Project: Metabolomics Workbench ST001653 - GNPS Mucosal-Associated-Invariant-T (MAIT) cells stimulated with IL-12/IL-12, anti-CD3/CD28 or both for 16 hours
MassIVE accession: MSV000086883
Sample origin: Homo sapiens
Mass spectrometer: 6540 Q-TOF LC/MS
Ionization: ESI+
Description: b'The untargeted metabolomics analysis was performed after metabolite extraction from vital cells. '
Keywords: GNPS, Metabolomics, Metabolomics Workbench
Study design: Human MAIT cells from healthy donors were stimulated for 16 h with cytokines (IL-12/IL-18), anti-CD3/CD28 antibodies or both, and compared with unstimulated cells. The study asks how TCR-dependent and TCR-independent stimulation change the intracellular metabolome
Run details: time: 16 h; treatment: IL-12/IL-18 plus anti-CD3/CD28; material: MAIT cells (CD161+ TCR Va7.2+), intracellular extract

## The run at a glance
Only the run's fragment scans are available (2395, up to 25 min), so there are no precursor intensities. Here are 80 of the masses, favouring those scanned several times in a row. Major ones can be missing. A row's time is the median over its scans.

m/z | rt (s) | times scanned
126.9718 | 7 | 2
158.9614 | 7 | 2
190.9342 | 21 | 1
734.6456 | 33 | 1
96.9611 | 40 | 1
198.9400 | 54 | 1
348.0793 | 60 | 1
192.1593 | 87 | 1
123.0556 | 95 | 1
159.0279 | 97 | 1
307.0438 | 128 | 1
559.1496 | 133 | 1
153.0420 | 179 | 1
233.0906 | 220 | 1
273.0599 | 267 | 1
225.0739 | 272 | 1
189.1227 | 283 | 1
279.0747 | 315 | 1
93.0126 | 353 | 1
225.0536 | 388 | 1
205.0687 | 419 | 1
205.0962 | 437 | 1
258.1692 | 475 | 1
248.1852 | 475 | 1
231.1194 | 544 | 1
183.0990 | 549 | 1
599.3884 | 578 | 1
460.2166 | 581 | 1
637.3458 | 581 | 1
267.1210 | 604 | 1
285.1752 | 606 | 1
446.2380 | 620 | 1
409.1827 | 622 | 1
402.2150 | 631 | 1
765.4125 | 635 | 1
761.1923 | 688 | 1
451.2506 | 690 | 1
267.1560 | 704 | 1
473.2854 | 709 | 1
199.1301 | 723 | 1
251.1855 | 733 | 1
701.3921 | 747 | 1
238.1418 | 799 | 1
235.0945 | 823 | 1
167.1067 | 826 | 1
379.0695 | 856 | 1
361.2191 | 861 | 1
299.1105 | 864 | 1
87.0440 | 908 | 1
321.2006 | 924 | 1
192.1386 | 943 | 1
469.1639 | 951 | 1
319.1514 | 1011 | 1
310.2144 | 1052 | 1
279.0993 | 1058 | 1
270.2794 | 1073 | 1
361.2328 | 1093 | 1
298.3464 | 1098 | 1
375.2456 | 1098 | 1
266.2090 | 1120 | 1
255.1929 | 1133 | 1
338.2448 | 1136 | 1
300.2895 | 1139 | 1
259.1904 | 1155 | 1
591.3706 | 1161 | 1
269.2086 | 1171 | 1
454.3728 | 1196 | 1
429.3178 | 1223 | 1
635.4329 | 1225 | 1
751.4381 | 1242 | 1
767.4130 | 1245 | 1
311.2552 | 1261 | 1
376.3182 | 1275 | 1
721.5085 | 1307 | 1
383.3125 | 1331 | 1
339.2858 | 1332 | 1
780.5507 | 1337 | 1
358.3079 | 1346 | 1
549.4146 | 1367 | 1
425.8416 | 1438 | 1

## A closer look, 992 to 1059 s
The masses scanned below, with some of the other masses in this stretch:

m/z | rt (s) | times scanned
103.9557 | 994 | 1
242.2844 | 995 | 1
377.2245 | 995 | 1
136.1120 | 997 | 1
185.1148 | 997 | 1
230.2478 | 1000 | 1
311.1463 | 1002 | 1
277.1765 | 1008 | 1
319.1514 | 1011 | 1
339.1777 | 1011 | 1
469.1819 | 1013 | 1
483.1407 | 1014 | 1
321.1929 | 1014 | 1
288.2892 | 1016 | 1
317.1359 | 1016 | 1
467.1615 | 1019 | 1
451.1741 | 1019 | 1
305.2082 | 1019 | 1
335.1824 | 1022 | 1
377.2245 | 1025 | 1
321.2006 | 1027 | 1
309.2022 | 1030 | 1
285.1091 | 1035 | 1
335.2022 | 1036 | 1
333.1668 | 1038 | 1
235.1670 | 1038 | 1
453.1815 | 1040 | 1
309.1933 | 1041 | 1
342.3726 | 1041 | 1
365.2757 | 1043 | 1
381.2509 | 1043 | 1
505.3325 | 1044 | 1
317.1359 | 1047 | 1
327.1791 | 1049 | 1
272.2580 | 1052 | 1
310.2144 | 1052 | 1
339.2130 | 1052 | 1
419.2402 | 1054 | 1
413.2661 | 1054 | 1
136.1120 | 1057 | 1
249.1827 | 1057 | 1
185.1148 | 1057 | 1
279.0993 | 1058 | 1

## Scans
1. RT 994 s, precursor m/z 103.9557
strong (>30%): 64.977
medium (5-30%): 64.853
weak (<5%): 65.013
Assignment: Likely inorganic or metal-containing ion. A better scan would help confirm this. (p = 0.76)

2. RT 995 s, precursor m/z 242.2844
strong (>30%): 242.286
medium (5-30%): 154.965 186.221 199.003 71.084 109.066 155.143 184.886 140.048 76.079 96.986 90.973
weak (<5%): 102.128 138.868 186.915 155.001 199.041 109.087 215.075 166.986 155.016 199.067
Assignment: Best ion formula, uncertain: C16H36N+.

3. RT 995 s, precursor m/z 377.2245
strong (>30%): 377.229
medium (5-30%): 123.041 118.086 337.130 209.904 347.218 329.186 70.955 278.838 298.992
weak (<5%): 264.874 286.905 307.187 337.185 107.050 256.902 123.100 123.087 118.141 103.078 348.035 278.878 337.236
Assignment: Small ions: 118.086 C5H12NO2+, 107.050 C7H7O+. No confident formula. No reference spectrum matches.

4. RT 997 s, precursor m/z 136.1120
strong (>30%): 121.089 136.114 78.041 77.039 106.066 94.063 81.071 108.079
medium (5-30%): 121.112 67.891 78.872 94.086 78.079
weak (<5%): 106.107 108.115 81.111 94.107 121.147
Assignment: Neutral losses: C3H9N to 77.039. Small ions: 81.071 C6H9+, 77.039 C6H5+. No confident formula. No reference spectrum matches.

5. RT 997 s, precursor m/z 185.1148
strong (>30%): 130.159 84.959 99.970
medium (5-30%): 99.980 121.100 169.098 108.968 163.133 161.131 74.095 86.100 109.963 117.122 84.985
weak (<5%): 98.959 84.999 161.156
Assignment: Neutral losses: CH2O2 + H2O to 121.100. No confident formula. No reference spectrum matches.

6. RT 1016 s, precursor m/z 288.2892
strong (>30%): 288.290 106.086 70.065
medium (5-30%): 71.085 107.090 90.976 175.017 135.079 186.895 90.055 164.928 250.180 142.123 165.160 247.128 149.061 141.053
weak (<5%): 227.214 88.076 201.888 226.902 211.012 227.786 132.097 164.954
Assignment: The ion is C17H38NO2+. (p = 0.95).
Assigned peaks: 70.065 C4H8N+; 71.085 C5H11+; 88.076 C4H10NO+; 90.055 C3H8NO2+; 106.086 C4H12NO2+; 142.123 C8H16NO+; 288.290 C17H38NO2+ precursor
Candidates for C17H34O2 [M+NH4]+, with the chance of each: 0.27 Methyl hexadecanoate, CCCCCCCCCCCCCCCC(=O)OC; 0.09 FA 17:0, CCCCCCCCCCCCCCCCC(=O)O; 0.07 Isopropyl myristate, CCCCCCCCCCCCCC(=O)OC(C)C; 0.57 other

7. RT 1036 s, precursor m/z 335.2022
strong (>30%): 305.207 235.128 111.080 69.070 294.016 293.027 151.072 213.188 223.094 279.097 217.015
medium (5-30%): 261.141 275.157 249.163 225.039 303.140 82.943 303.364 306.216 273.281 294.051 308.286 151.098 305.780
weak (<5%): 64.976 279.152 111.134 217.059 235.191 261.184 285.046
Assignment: Small ions: 111.080 C7H11O+, 69.070 C5H9+. No confident formula. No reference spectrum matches.

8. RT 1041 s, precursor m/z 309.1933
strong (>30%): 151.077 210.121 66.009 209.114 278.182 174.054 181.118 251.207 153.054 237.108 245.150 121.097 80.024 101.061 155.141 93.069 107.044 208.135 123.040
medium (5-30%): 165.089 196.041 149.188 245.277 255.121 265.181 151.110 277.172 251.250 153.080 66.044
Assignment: Small ions: 121.097 C4H13N2O2+, 101.061 C5H9O2+, 80.024 C3H2N3+. No confident formula. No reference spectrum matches.

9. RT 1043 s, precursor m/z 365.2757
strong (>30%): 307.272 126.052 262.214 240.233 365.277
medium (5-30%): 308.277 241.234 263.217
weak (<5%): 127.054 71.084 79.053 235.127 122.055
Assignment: [M+Na]+ of C19H38N2O3: Lauramidopropyl betaine, CCCCCCCCCCCC(=O)NCCC[N+](C)(C)CC(=O)[O-], or an isomer much like it. (p = 0.92).
Assigned peaks: 126.052 C4H9NNaO2+; 240.233 C15H30NO+; 262.214 C15H29NNaO+; 307.272 C17H36N2NaO+; 365.277 C19H38N2NaO3+ precursor

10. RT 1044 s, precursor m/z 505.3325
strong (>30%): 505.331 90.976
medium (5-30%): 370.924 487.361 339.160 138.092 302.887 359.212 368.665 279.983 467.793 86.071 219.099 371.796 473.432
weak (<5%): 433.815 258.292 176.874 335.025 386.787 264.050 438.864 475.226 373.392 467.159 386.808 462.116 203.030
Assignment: Small ions: 138.092 C8H12NO+, 86.071 C3H8N3+. No confident formula. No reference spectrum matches.

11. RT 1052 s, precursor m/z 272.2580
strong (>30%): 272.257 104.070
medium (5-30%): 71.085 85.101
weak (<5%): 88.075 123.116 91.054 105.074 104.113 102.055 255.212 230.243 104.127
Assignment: The ion is C16H34NO2+. (p = 1.00).
Assigned peaks: 71.085 C5H11+; 85.101 C6H13+; 91.054 C7H7+; 104.070 C4H10NO2+; 123.116 C9H15+; 272.257 C16H34NO2+ precursor

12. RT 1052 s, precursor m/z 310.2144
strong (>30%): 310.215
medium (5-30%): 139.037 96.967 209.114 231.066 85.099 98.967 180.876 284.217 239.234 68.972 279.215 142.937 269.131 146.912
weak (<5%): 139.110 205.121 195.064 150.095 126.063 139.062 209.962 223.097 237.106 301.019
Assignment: The ion is C16H33KNO2+. This ion alone may not settle the call.

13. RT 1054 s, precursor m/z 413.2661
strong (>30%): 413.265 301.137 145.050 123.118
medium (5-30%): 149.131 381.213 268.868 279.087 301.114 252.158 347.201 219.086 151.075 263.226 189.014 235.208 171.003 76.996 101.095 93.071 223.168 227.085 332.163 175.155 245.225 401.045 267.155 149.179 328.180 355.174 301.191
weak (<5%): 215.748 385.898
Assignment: Best ion formula, uncertain: C24H38NaO4+.

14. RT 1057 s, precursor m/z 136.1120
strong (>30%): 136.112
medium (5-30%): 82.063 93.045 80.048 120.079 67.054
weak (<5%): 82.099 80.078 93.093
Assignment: Best ion formula, uncertain: C9H14N+.

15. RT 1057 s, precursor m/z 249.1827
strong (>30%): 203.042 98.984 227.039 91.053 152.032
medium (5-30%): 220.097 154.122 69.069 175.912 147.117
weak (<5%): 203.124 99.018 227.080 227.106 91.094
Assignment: Small ions: 69.069 C5H9+. No confident formula. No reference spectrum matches.

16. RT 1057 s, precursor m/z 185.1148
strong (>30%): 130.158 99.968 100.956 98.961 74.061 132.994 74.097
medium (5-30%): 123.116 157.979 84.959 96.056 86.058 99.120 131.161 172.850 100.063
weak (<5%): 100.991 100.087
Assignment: Small ions: 123.116 C9H15+, 74.097 C4H12N+. No confident formula. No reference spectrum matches.

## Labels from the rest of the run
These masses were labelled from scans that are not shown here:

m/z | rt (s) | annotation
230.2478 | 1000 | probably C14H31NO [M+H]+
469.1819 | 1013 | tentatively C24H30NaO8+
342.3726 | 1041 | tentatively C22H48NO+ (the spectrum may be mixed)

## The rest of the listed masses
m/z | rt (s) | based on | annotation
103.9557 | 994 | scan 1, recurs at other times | probably an inorganic or metal-containing ion (perhaps background, or a peak's tail)
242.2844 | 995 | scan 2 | tentatively C16H36N+
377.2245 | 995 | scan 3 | unknown
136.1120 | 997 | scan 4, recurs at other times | unknown (perhaps background, or a peak's tail)
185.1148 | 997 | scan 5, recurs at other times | unknown (perhaps background, or a peak's tail)
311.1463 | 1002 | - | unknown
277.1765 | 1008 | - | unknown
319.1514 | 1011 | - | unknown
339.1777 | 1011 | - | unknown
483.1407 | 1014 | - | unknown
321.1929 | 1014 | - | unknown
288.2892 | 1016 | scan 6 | C17H38NO2+
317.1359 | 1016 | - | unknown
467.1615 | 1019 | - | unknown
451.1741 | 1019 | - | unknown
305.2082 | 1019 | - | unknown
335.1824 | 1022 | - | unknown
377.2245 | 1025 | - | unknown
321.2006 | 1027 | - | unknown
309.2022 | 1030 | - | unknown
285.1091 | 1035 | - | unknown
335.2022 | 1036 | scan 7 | unknown
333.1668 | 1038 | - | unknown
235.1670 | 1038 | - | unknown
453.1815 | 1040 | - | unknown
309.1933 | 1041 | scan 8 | unknown
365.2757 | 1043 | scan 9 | Lauramidopropyl betaine or an isomer, C19H38N2O3 [M+Na]+, usually a lab contaminant
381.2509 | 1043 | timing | probably [M+K]+ of the molecule that gives 365.2757 (Lauramidopropyl betaine or an isomer), usually a lab contaminant
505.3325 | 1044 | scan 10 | unknown
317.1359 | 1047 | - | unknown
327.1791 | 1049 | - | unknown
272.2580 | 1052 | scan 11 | C16H34NO2+
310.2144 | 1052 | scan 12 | probably C16H33KNO2+
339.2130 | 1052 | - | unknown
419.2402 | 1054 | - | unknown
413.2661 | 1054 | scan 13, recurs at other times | tentatively C24H38NaO4+ (perhaps background, or a peak's tail)
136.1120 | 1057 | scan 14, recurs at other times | tentatively C9H14N+ (perhaps background, or a peak's tail)
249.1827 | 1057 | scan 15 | unknown
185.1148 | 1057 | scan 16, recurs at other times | unknown (perhaps background, or a peak's tail)
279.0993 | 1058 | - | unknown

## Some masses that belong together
- At 1043 s, 2 masses probably come from one molecule, Lauramidopropyl betaine or an isomer (C19H38N2O3), usually a lab contaminant: 365.2757 [M+Na]+ and 381.2509 [M+K]+.